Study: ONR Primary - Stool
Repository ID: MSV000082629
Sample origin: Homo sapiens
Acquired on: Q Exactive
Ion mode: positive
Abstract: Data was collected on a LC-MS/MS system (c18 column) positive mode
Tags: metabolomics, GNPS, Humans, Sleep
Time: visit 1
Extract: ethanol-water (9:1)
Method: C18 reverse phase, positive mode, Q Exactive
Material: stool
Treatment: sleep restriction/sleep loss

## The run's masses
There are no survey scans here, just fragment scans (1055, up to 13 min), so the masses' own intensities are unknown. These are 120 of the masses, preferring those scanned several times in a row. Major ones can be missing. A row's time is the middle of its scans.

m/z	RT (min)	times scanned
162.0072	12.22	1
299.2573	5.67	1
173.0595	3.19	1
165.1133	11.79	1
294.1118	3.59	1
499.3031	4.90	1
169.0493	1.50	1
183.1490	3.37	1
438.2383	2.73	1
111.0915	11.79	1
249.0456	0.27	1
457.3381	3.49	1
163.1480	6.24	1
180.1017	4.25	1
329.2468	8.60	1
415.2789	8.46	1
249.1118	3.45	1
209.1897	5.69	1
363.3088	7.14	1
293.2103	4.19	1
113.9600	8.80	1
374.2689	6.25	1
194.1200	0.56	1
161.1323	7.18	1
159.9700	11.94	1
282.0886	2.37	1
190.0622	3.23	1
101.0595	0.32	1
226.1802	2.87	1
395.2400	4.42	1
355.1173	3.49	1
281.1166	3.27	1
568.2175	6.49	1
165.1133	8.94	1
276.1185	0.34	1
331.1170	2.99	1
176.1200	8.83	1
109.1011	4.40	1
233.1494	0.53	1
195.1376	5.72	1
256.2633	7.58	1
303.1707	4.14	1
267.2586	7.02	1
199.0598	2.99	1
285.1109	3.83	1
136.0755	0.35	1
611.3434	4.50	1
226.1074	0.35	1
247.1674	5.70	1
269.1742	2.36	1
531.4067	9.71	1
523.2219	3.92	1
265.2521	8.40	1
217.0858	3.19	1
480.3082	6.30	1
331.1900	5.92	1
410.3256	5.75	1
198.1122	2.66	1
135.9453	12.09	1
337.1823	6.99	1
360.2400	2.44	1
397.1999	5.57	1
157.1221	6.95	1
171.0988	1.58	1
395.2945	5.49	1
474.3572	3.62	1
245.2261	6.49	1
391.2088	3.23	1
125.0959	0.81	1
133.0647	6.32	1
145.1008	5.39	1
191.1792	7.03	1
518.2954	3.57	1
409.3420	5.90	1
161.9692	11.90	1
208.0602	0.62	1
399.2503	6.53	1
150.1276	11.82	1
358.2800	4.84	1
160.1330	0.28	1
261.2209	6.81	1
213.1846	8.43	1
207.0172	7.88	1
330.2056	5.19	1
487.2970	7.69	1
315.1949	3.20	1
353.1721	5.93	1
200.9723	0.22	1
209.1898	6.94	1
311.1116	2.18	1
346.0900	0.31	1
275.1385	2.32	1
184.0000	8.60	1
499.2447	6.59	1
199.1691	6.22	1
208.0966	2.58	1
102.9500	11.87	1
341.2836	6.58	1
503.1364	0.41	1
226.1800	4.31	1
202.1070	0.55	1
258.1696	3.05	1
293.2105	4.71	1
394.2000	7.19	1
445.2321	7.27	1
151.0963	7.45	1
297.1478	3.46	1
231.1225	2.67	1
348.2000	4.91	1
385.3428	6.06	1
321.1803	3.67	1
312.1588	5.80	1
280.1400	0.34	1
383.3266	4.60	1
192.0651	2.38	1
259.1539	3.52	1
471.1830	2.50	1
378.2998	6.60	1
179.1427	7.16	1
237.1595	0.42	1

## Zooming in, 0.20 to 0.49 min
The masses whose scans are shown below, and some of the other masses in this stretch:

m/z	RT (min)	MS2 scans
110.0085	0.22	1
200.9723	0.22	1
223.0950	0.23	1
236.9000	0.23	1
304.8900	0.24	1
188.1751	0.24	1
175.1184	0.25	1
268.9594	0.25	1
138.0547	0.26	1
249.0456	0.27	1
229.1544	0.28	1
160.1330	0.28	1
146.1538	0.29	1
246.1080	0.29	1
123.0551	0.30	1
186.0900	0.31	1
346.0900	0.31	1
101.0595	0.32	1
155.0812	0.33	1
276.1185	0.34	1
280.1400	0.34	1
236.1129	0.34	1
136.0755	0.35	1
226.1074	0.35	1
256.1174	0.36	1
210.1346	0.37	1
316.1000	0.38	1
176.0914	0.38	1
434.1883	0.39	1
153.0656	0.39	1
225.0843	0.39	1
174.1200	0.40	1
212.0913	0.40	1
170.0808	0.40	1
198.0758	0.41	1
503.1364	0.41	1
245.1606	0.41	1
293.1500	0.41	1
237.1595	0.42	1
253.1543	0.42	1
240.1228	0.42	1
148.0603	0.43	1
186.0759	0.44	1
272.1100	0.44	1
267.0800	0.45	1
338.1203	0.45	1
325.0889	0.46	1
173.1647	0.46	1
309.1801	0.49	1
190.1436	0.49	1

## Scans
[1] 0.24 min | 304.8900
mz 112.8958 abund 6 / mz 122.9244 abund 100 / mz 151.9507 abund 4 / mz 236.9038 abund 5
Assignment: Likely inorganic or metal-containing ion.

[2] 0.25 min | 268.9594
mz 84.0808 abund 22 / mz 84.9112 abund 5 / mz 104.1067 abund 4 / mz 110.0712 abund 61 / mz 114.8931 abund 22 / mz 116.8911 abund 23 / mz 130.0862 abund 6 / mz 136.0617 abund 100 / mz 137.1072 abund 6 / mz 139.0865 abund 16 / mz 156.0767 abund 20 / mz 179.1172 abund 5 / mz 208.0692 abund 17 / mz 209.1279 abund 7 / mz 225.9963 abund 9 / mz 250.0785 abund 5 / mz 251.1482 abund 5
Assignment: No annotation.

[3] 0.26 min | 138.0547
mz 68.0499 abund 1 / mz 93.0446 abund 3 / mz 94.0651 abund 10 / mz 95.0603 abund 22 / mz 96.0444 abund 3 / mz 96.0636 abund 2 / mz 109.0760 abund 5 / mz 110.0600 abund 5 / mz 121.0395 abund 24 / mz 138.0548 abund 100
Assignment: Ion formula C7H8NO2+; adduct and structure open.

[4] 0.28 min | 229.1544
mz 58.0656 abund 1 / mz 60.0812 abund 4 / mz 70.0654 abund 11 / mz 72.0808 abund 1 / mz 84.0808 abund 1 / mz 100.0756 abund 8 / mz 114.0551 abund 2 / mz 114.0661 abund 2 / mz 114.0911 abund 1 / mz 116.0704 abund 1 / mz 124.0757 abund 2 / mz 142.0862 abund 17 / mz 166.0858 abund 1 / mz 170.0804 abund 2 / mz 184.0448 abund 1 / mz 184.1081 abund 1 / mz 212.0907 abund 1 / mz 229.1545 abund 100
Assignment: Tentatively Tmap, CC(C(=O)N1CCCC1C(=O)[O-])[N+](C)(C)C (C11H21N2O3, [M]+). Likely class: Carboxylic acids and derivatives.
Chance of each structure for C11H20N2O3 [M]+:
- Tmap, CC(C(=O)N1CCCC1C(=O)[O-])[N+](C)(C)C: 69%
- none of these: 31%
Peak assignments:
- 229.1545 = C11H21N2O3+ (precursor)
- 170.0804 = C8H12NO3+ (C3H9N lost)
- 166.0858 = C9H12NO2+
- 142.0862 = C7H12NO2+ (C4H9NO lost)
- 124.0757 = C7H10NO+
- 116.0704 = C5H10NO2+
- 114.0911 = C6H12NO+
- 114.0551 = C5H8NO2+
- 100.0756 = C5H10NO+
- 84.0808 = C5H10N+
- 72.0808 = C4H10N+
- 70.0654 = C4H8N+
- 60.0812 = C3H10N+
- 58.0656 = C3H8N+

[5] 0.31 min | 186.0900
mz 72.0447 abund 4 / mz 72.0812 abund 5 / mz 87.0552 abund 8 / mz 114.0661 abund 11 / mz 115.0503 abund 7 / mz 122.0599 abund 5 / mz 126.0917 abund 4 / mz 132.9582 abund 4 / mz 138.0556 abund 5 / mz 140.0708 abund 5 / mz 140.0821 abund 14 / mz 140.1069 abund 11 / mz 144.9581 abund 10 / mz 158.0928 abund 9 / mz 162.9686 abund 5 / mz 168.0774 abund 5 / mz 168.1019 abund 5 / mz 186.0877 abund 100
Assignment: C7H12N3O3+; most likely C7H11N3O3 as [M+H]+. No structure assigned.
Peak assignments:
- 186.0877 = C7H12N3O3+ (precursor)
- 168.0774 = C7H10N3O2+ (H2O lost)
- 158.0928 = C6H12N3O2+ (CO lost)
- 140.0821 = C6H10N3O+ (CH2O2 lost)
- 115.0503 = C4H7N2O2+ (C3H5NO lost)
- 114.0661 = C4H8N3O+ (C3H4O2 lost)
- 87.0552 = C3H7N2O+ (C4H5NO2 lost)
- 72.0812 = C4H10N+
- 72.0447 = C3H6NO+

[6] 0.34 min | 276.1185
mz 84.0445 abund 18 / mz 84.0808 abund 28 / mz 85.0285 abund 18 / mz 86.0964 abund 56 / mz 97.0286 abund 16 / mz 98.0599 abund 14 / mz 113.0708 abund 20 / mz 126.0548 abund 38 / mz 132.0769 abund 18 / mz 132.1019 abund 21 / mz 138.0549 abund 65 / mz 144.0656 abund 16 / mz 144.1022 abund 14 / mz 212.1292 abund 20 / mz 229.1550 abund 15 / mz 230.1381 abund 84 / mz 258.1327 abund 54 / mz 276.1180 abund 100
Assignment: By mass alone: 144.1022 C7H14NO2+, 144.0656 C6H10NO3+, 138.0549 C7H8NO2+, 132.1019 C6H14NO2+, 126.0548 C6H8NO2+, 113.0708 C5H9N2O+, 98.0599 C5H8NO+, 97.0286 C5H5O2+, 86.0964 C5H12N+, 85.0285 C4H5O2+, 84.0808 C5H10N+, 84.0445 C4H6NO+.

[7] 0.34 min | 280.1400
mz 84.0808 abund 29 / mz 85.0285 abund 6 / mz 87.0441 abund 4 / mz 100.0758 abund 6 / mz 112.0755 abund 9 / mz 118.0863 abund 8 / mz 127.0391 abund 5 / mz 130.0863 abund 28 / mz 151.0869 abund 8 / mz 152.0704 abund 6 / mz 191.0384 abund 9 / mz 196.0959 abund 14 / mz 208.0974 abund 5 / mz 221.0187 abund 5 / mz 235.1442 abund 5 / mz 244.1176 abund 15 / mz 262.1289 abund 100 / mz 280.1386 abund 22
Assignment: C12H18N5O3+; most likely C12H17N5O3 as [M+H]+. No structure assigned. A better scan would help confirm this.
Peak assignments:
- 280.1386 = C12H18N5O3+ (precursor)
- 262.1289 = C12H16N5O2+ (H2O lost)
- 196.0959 = C10H14NO3+ (C2H4N4 lost)
- 152.0704 = C8H10NO2+
- 151.0869 = C8H11N2O+
- 130.0863 = C6H12NO2+
- 127.0391 = C6H7O3+
- 118.0863 = C5H12NO2+
- 112.0755 = C6H10NO+
- 100.0758 = C5H10NO+
- 87.0441 = C4H7O2+
- 85.0285 = C4H5O2+
- 84.0808 = C5H10N+

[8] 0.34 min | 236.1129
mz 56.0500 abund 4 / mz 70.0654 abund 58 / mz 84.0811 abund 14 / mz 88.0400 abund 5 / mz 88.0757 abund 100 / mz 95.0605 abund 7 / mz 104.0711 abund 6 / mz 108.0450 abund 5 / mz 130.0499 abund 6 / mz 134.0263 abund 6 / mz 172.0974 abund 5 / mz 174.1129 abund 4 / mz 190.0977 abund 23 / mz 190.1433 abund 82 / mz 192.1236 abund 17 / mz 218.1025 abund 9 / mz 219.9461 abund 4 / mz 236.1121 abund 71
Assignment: Tentative composition C9H18NO6+.
Peak assignments:
- 236.1121 = C9H18NO6+ (precursor)
- 218.1025 = C9H16NO5+ (H2O lost)
- 192.1236 = C8H18NO4+ (CO2 lost)
- 174.1129 = C8H16NO3+ (CH2O3 lost)
- 172.0974 = C8H14NO3+ (CH2O2 + H2O lost)
- 130.0499 = C5H8NO3+
- 108.0450 = C6H6NO+
- 104.0711 = C4H10NO2+
- 88.0757 = C4H10NO+
- 88.0400 = C3H6NO2+
- 84.0811 = C5H10N+
- 70.0654 = C4H8N+
- 56.0500 = C3H6N+

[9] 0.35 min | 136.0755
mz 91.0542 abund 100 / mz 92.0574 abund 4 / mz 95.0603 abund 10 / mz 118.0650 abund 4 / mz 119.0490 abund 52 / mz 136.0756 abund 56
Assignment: Ion formula C8H10NO+; adduct and structure open.
Peak assignments:
- 136.0756 = C8H10NO+ (precursor)
- 119.0490 = C8H7O+ (NH3 lost)
- 118.0650 = C8H8N+ (H2O lost)
- 91.0542 = C7H7+ (CH3NO lost)

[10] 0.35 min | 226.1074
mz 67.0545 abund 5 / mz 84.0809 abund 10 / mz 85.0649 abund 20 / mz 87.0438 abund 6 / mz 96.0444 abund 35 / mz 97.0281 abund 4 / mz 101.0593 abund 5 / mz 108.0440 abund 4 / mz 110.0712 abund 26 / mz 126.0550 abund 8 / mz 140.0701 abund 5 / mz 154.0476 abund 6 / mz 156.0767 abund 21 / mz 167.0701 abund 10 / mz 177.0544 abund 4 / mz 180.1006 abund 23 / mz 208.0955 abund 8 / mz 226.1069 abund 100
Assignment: Ion formula C11H16NO4+; adduct and structure open.
Peak assignments:
- 226.1069 = C11H16NO4+ (precursor)
- 177.0544 = C10H9O3+
- 167.0701 = C9H11O3+ (C2H5NO lost)
- 140.0701 = C7H10NO2+ (C4H6O2 lost)
- 126.0550 = C6H8NO2+
- 108.0440 = C6H6NO+
- 101.0593 = C5H9O2+
- 97.0281 = C5H5O2+
- 96.0444 = C5H6NO+
- 87.0438 = C4H7O2+
- 85.0649 = C5H9O+
- 84.0809 = C5H10N+
- 67.0545 = C5H7+

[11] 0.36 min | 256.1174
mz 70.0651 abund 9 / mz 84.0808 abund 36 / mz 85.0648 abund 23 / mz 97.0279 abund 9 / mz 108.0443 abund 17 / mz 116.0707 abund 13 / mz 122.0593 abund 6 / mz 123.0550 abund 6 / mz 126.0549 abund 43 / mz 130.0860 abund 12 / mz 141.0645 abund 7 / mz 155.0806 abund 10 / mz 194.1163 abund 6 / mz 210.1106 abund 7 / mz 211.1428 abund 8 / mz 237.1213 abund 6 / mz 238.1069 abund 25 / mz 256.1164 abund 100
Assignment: Ion formula C12H18NO5+; adduct and structure open.
Peak assignments:
- 256.1164 = C12H18NO5+ (precursor)
- 238.1069 = C12H16NO4+ (H2O lost)
- 130.0860 = C6H12NO2+
- 126.0549 = C6H8NO2+
- 122.0593 = C7H8NO+
- 116.0707 = C5H10NO2+
- 108.0443 = C6H6NO+
- 97.0279 = C5H5O2+
- 85.0648 = C5H9O+
- 84.0808 = C5H10N+
- 70.0651 = C4H8N+

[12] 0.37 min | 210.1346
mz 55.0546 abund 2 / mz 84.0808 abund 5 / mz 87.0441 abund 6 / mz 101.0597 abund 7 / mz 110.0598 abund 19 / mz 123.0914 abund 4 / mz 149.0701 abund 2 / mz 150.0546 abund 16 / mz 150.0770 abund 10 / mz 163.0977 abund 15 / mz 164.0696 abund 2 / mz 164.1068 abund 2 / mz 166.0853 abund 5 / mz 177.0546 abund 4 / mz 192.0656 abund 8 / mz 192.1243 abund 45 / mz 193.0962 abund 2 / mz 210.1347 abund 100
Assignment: C9H16N5O+; most likely C9H15N5O as [M+H]+. No structure assigned.
Chance of each structure for C9H15N5O [M+H]+:
- minoxidil, N=c1nc(N2CCCCC2)cc(N)n1O: 36%
- none of these: 64%
Peak assignments:
- 210.1347 = C9H16N5O+ (precursor)
- 192.1243 = C9H14N5+ (H2O lost)
- 166.0853 = C7H10N4O+•
- 163.0977 = C8H11N4+ (CH5NO lost)
- 150.0770 = C6H8N5+ (C3H8O lost)
- 150.0546 = C6H6N4O+•
- 149.0701 = C8H9N2O+ (CH7N3 lost)
- 123.0914 = C7H11N2+ (C2H5N3O lost)
- 110.0598 = C6H8NO+
- 84.0808 = C5H10N+
- 55.0546 = C4H7+

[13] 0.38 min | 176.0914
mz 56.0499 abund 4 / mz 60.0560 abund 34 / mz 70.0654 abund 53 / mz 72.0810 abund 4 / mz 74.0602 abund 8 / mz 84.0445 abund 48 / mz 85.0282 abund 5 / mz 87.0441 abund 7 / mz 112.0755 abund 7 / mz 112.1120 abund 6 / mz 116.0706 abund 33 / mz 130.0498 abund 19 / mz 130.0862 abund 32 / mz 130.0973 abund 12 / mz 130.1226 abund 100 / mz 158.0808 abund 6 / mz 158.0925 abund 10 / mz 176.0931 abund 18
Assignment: C7H14NO4+; most likely C7H13NO4 as [M+H]+. No structure assigned. Likely class: Carboxylic acids and derivatives.
Peak assignments:
- 176.0931 = C7H14NO4+ (precursor)
- 158.0808 = C7H12NO3+ (H2O lost)
- 130.0862 = C6H12NO2+ (CH2O2 lost)
- 130.0498 = C5H8NO3+ (C2H6O lost)
- 116.0706 = C5H10NO2+ (C2H4O2 lost)
- 112.0755 = C6H10NO+ (CH2O2 + H2O lost)
- 87.0441 = C4H7O2+ (C3H7NO2 lost)
- 85.0282 = C4H5O2+ (C3H9NO2 lost)
- 84.0445 = C4H6NO+ (C3H8O3 lost)
- 74.0602 = C3H8NO+
- 72.0810 = C4H10N+
- 70.0654 = C4H8N+
- 56.0499 = C3H6N+

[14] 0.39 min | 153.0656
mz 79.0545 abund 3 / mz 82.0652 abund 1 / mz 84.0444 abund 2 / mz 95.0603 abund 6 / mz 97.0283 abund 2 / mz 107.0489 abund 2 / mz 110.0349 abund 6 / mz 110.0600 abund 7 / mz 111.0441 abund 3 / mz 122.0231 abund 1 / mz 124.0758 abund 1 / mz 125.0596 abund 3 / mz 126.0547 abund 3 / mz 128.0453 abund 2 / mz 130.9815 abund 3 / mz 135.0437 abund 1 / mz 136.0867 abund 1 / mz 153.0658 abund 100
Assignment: Tentatively N1-Methyl-2-pyridone-5-carboxamide, Cn1cc(C(N)=O)ccc1=O (C7H8N2O2, [M+H]+).
Chance of each structure for C7H8N2O2 [M+H]+:
- N1-Methyl-2-pyridone-5-carboxamide, Cn1cc(C(N)=O)ccc1=O: 66%
- none of these: 34%
Peak assignments:
- 153.0658 = C7H9N2O2+ (precursor)
- 126.0547 = C6H8NO2+ (HCN lost)
- 122.0231 = C6H4NO2+ (CH5N lost)
- 111.0441 = C6H7O2+ (CH2N2 lost)
- 110.0600 = C6H8NO+ (HNCO lost)
- 97.0283 = C5H5O2+ (C2H4N2 lost)
- 95.0603 = C5H7N2+ (C2H2O2 lost)
- 84.0444 = C4H6NO+ (C3H3NO lost)
- 82.0652 = C5H8N+ (C2HNO2 lost)
- 79.0545 = C6H7+ (CH2N2O2 lost)

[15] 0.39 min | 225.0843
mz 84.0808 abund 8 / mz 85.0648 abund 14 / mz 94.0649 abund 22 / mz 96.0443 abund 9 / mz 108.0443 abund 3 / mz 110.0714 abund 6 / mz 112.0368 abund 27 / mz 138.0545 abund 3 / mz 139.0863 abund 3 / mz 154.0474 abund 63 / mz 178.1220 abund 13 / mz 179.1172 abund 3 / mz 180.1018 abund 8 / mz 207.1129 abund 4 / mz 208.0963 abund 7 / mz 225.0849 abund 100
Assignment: Tentative composition C8H14N2NaO4+. The call may need more than this one scan.
Chance of each structure for C8H14N2O4 [M+Na]+:
- Hydroxyprolyl-Alanine, CC(NC(=O)C1CC(O)CN1)C(=O)O: 9%
- 2-[[(2S)-2-acetamidopropanoyl]amino]propanoic acid, CC(=O)NC(C)C(=O)NC(C)C(=O)O: 9%
- none of these: 82%
Peak assignments:
- 225.0849 = C8H14N2NaO4+ (precursor)
- 154.0474 = C5H9NNaO3+ (C3H5NO lost)
- 139.0863 = C7H11N2O+ (CH3NaO3 lost)
- 138.0545 = C7H8NO2+
- 112.0368 = C3H7NNaO2+
- 108.0443 = C6H6NO+
- 96.0443 = C5H6NO+
- 94.0649 = C6H8N+
- 85.0648 = C5H9O+
- 84.0808 = C5H10N+

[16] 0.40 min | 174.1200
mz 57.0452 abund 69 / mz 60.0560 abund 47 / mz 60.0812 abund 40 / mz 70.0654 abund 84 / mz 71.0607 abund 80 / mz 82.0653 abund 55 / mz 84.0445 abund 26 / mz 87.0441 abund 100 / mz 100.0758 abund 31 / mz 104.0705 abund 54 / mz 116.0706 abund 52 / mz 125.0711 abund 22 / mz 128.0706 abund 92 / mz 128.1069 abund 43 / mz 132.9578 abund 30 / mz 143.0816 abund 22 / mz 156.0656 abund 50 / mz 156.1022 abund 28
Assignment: By mass alone: 60.0812 C3H10N+.

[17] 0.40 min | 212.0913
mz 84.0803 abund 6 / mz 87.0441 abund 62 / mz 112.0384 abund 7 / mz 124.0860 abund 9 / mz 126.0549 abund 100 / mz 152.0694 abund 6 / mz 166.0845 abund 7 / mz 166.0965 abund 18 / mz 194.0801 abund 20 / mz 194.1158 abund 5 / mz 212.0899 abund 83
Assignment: Precursor loses H2O to 194.0801. Ranked ion formulas (unconfirmed): C10H14NO4+, score 0.90. Top candidate: [M+H]+ of C10H13NO4. Assuming C10H14NO4+: fragments: 126.0549 C6H8NO2+, 112.0384 C5H6NO2+, 87.0441 C4H7O2+, 84.0803 C5H10N+.

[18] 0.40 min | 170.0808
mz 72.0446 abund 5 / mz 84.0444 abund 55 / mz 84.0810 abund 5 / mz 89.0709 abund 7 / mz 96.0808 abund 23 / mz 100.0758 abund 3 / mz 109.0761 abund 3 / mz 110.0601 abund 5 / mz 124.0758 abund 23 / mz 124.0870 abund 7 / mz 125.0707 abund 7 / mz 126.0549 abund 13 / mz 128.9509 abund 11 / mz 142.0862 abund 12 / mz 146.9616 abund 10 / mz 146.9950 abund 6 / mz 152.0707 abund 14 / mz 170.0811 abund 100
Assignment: Ion formula C8H12NO3+; adduct and structure open.
Peak assignments:
- 170.0811 = C8H12NO3+ (precursor)
- 152.0707 = C8H10NO2+ (H2O lost)
- 142.0862 = C7H12NO2+ (CO lost)
- 126.0549 = C6H8NO2+ (C2H4O lost)
- 124.0758 = C7H10NO+ (CH2O2 lost)
- 110.0601 = C6H8NO+ (C2H4O2 lost)
- 100.0758 = C5H10NO+ (C3H2O2 lost)
- 96.0808 = C6H10N+ (C2H2O3 lost)
- 84.0810 = C5H10N+ (C3H2O3 lost)
- 84.0444 = C4H6NO+ (C4H6O2 lost)
- 72.0446 = C3H6NO+ (C5H6O2 lost)

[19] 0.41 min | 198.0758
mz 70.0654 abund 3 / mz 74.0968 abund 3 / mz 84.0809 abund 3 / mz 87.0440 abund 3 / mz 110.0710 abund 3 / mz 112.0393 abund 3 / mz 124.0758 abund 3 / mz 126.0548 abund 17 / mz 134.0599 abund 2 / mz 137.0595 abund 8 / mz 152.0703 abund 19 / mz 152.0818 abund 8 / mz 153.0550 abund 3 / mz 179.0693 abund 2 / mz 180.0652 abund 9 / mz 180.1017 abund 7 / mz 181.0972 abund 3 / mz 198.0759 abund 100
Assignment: C9H12NO4+; most likely C9H11NO4 as [M+H]+. No structure assigned.
Chance of each structure for C9H11NO4 [M+H]+:
- dopa, NC(Cc1ccc(O)c(O)c1)C(=O)O: 8%
- O=C1C(O)CC2OCC3=CCOC3N12: 4%
- none of these: 88%
Peak assignments:
- 198.0759 = C9H12NO4+ (precursor)
- 180.0652 = C9H10NO3+ (H2O lost)
- 153.0550 = C8H9O3+ (CH3NO lost)
- 152.0703 = C8H10NO2+ (CH2O2 lost)
- 137.0595 = C8H9O2+ (CH3NO2 lost)
- 134.0599 = C8H8NO+ (CH2O2 + H2O lost)
- 126.0548 = C6H8NO2+ (C3H4O2 lost)
- 124.0758 = C7H10NO+ (C2H2O3 lost)
- 112.0393 = C5H6NO2+ (C4H6O2 lost)
- 87.0440 = C4H7O2+
- 84.0809 = C5H10N+
- 70.0654 = C4H8N+

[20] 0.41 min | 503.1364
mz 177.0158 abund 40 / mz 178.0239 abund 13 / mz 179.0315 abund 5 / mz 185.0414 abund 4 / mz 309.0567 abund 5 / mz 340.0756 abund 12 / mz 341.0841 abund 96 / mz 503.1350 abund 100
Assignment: C19H28NaO14+; most likely C19H28O14 as [M+Na]+. No structure assigned. Likely class: Organooxygen compounds.
Chance of each structure for C19H28O14 [M+Na]+:
- COc1cc(O)cc(OC2OC(CO)C(O)C(O)C2O)c1OC1OC(CO)C(O)C(O)C1O (in silico): 11%
- COc1c(OC2OC(CO)C(O)C(O)C2O)ccc(OC2OC(CO)C(O)C(O)C2O)c1O (in silico): 4%
- COc1cc(OC2OC(CO)C(O)C(O)C2O)cc(O)c1OC1OC(CO)C(O)C(O)C1O (in silico): 4%
- none of these: 81%
Peak assignments:
- 503.1350 = C19H28NaO14+ (precursor)
- 341.0841 = C13H18NaO9+
- 340.0756 = C13H17NaO9+•
- 185.0414 = C6H10NaO5+
- 179.0315 = C7H8NaO4+
- 178.0239 = C7H7NaO4+•
- 177.0158 = C7H6NaO4+

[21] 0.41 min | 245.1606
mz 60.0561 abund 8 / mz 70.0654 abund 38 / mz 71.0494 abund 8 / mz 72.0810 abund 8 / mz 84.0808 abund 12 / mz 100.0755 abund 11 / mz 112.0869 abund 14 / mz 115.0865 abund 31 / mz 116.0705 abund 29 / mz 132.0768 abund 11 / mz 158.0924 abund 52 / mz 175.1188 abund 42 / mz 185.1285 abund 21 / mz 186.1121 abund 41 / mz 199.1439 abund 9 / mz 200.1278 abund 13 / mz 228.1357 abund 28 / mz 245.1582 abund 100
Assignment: Putatively C4:0 N-Acyl Arginine (C10H20N4O3, [M+H]+): CCCC(=O)NC(CCCN=C(N)N)C(=O)O.
Peak assignments:
- 245.1582 = C10H21N4O3+ (precursor)
- 186.1121 = C9H16NO3+ (*CCCC(NC(=O)CCC)C(=O)O)
- 185.1285 = C9H17N2O2+ (CH4N2O lost)
- 175.1188 = C6H15N4O2+ (*NC(CCCN=C(N)N)C(=O)O)
- 158.0924 = C6H12N3O2+ (*C(CCCN=C(N)N)C(=O)O)
- 116.0705 = C5H10NO2+
- 115.0865 = C5H11N2O+
- 112.0869 = C5H10N3+
- 100.0755 = C5H10NO+
- 72.0810 = C4H10N+
- 71.0494 = C4H7O+ (*C(=O)CCC)
- 70.0654 = C4H8N+

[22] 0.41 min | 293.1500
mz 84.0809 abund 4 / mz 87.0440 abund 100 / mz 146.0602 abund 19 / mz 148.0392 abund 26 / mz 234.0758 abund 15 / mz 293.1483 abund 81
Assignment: C15H21N2O4+; most likely C15H21N2O4 as [M]+. No structure assigned.
Chance of each structure for C15H21N2O4 [M]+:
- C[N+](C)(C)CCOC(=O)CC1(O)C(=O)Nc2ccccc21 (in silico): 23%
- none of these: 77%
Peak assignments:
- 293.1483 = C15H21N2O4+ (precursor)
- 234.0758 = C12H12NO4+ (C3H9N lost)
- 148.0392 = C8H6NO2+
- 146.0602 = C9H8NO+
- 87.0440 = C4H7O2+
- 84.0809 = C5H10N+

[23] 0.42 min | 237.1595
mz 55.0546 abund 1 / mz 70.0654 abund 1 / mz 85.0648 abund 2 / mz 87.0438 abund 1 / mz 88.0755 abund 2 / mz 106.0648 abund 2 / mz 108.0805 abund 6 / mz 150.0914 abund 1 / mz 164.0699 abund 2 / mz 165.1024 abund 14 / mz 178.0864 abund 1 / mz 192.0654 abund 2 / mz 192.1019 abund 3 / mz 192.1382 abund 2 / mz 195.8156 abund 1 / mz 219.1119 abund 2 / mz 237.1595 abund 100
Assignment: Ion formula C13H21N2O2+; adduct and structure open.
Peak assignments:
- 237.1595 = C13H21N2O2+ (precursor)
- 192.1382 = C12H18NO+ (CH3NO lost)
- 192.1019 = C11H14NO2+ (C2H7N lost)
- 178.0864 = C10H12NO2+ (C3H9N lost)
- 165.1024 = C9H13N2O+ (C4H8O lost)
- 164.0699 = C9H10NO2+ (C4H11N lost)
- 150.0914 = C9H12NO+ (C4H9NO lost)
- 108.0805 = C7H10N+
- 106.0648 = C7H8N+
- 88.0755 = C4H10NO+
- 87.0438 = C4H7O2+
- 85.0648 = C5H9O+
- 70.0654 = C4H8N+
- 55.0546 = C4H7+

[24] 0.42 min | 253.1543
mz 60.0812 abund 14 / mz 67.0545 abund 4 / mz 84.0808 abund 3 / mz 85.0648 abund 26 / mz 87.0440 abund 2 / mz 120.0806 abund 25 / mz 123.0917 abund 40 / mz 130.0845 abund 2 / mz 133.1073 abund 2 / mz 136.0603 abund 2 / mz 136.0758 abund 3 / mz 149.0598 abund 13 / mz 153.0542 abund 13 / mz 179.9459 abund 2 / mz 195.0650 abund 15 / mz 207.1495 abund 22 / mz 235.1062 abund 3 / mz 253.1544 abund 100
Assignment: Ion formula C13H21N2O3+; adduct and structure open.
Peak assignments:
- 253.1544 = C13H21N2O3+ (precursor)
- 207.1495 = C12H19N2O+ (CH2O2 lost)
- 153.0542 = C8H9O3+
- 149.0598 = C9H9O2+
- 136.0758 = C8H10NO+
- 123.0917 = C7H11N2+
- 120.0806 = C8H10N+
- 87.0440 = C4H7O2+
- 85.0648 = C5H9O+
- 84.0808 = C5H10N+
- 67.0545 = C5H7+
- 60.0812 = C3H10N+

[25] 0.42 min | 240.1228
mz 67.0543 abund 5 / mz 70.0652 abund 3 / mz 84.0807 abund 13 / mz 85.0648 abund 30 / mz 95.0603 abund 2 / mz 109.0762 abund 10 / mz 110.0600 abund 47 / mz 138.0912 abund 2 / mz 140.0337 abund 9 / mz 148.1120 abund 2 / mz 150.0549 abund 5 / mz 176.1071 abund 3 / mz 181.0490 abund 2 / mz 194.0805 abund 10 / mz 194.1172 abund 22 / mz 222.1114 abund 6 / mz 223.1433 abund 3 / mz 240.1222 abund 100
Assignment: C12H18NO4+; most likely C12H17NO4 as [M+H]+. No structure assigned.
Peak assignments:
- 240.1222 = C12H18NO4+ (precursor)
- 194.1172 = C11H16NO2+ (CH2O2 lost)
- 194.0805 = C10H12NO3+ (C2H6O lost)
- 181.0490 = C9H9O4+ (C3H9N lost)
- 176.1071 = C11H14NO+ (CH2O2 + H2O lost)
- 150.0549 = C8H8NO2+ (C4H10O2 lost)
- 148.1120 = C10H14N+ (C2H4O4 lost)
- 140.0337 = C6H6NO3+
- 138.0912 = C8H12NO+
- 110.0600 = C6H8NO+
- 85.0648 = C5H9O+
- 84.0807 = C5H10N+
- 70.0652 = C4H8N+
- 67.0543 = C5H7+

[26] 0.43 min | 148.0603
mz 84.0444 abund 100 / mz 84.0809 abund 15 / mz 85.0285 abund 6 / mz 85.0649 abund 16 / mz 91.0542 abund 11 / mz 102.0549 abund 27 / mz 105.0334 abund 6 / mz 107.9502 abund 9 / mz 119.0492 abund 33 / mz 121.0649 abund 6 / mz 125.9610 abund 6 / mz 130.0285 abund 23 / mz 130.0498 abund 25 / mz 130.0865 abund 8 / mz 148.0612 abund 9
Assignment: glutamic acid, NC(CCC(=O)O)C(=O)O; C5H9NO4, [M+H]+. No standard was run.
Chance of each structure for C5H9NO4 [M+H]+:
- glutamic acid, NC(CCC(=O)O)C(=O)O: 91%
- none of these: 9%
Peak assignments:
- 148.0612 = C5H10NO4+ (precursor)
- 130.0498 = C5H8NO3+ (H2O lost)
- 102.0549 = C4H8NO2+ (CH2O2 lost)
- 85.0285 = C4H5O2+ (CH5NO2 lost)
- 84.0444 = C4H6NO+ (CH2O2 + H2O lost)

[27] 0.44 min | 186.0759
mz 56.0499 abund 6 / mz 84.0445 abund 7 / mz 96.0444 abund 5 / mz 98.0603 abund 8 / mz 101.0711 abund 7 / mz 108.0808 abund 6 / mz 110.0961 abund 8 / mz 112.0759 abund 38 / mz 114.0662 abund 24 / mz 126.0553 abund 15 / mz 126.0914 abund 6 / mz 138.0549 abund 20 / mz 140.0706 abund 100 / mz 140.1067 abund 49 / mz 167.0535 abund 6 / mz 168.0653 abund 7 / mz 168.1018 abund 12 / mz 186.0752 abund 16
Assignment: Ion formula C8H12NO4+; adduct and structure open.
Peak assignments:
- 186.0752 = C8H12NO4+ (precursor)
- 168.0653 = C8H10NO3+ (H2O lost)
- 140.0706 = C7H10NO2+ (CH2O2 lost)
- 138.0549 = C7H8NO2+ (CH4O2 lost)
- 126.0553 = C6H8NO2+ (C2H4O2 lost)
- 112.0759 = C6H10NO+ (C2H2O3 lost)
- 108.0808 = C7H10N+ (CH2O4 lost)
- 98.0603 = C5H8NO+ (C3H4O3 lost)
- 96.0444 = C5H6NO+ (C3H6O3 lost)
- 84.0445 = C4H6NO+
- 56.0499 = C3H6N+

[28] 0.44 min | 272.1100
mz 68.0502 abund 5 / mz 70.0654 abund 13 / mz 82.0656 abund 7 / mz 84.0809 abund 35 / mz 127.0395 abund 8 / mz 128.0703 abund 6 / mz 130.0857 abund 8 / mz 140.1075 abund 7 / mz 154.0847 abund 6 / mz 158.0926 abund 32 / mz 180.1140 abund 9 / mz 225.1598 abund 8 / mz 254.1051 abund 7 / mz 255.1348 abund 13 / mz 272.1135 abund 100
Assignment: By mass alone: 140.1075 C8H14NO+, 128.0703 C6H10NO2+, 84.0809 C5H10N+, 82.0656 C5H8N+, 70.0654 C4H8N+.

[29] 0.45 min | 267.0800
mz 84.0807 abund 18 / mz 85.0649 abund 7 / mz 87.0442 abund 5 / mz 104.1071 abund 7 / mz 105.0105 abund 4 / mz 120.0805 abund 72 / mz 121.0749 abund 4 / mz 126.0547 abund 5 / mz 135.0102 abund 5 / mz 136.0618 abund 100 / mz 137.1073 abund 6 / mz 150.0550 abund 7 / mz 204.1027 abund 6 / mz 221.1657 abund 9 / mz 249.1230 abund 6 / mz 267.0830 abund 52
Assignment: By mass alone: 137.1073 C8H13N2+, 136.0618 C5H6N5+, 126.0547 C6H8NO2+, 120.0805 C8H10N+, 87.0442 C4H7O2+, 85.0649 C5H9O+, 84.0807 C5H10N+.

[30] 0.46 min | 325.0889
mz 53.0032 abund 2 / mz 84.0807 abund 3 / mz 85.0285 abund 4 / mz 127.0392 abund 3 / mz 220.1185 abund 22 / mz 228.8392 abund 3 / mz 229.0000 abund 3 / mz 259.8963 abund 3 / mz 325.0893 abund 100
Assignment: By mass alone: 127.0392 C6H7O3+, 85.0285 C4H5O2+, 84.0807 C5H10N+.

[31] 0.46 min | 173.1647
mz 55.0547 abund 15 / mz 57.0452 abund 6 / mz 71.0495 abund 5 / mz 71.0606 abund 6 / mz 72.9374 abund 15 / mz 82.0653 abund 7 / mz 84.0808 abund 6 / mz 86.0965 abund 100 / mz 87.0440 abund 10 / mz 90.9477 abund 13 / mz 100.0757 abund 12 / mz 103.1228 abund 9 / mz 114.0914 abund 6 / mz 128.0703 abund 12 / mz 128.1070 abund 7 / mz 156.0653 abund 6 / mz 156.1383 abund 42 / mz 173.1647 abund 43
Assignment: C9H21N2O+; most likely C9H20N2O as [M+H]+. No structure assigned.
Peak assignments:
- 173.1647 = C9H21N2O+ (precursor)
- 156.1383 = C9H18NO+ (NH3 lost)
- 128.1070 = C7H14NO+ (C2H7N lost)
- 114.0914 = C6H12NO+ (C3H9N lost)
- 103.1228 = C5H15N2+ (C4H6O lost)
- 100.0757 = C5H10NO+ (C4H11N lost)
- 86.0965 = C5H12N+ (C4H9NO lost)
- 84.0808 = C5H10N+ (C4H11NO lost)
- 82.0653 = C5H8N+
- 71.0606 = C3H7N2+
- 71.0495 = C4H7O+
- 57.0452 = C2H5N2+
- 55.0547 = C4H7+

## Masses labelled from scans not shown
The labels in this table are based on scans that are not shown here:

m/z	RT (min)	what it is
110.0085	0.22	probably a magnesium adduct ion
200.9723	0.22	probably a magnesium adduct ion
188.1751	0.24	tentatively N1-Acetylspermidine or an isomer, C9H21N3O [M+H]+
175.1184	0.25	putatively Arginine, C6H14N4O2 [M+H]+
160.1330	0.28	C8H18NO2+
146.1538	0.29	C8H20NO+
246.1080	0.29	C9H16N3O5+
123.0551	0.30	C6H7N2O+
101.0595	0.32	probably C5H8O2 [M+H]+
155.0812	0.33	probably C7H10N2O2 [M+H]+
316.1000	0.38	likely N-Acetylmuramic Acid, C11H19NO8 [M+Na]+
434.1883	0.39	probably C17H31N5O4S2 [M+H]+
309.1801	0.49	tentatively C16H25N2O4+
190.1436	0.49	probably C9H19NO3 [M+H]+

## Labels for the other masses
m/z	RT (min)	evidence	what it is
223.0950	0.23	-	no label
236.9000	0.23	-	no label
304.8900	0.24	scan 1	probably an inorganic or metal-containing ion
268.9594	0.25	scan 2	no label
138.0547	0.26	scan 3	probably C7H8NO2+
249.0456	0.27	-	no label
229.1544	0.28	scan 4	tentatively Tmap, C11H21N2O3 [M]+
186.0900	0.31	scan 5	probably C7H11N3O3 [M+H]+
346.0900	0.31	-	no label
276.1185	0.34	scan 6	no label
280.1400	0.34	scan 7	probably C12H17N5O3 [M+H]+
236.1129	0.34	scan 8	tentatively C9H18NO6+
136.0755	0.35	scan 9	C8H10NO+
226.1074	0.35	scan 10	C11H16NO4+
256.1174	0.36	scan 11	C12H18NO5+
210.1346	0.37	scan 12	probably C9H15N5O [M+H]+
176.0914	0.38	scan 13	probably C7H13NO4 [M+H]+
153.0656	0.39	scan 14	tentatively N1-Methyl-2-pyridone-5-carboxamide, C7H8N2O2 [M+H]+
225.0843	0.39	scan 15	tentatively C8H14N2NaO4+
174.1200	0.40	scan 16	no label
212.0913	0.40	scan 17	no label
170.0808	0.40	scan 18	C8H12NO3+
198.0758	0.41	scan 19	probably C9H11NO4 [M+H]+
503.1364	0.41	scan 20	probably C19H28O14 [M+Na]+
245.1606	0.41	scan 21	putatively C4:0 N-Acyl Arginine, C10H20N4O3 [M+H]+
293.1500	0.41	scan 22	probably C15H21N2O4 [M]+
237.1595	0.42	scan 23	C13H21N2O2+
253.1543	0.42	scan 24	C13H21N2O3+
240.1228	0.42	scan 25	probably C12H17NO4 [M+H]+
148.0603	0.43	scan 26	glutamic acid, C5H9NO4 [M+H]+
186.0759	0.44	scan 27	C8H12NO4+
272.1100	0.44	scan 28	no label
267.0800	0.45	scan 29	no label
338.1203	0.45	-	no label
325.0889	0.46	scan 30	no label
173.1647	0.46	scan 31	probably C9H20N2O [M+H]+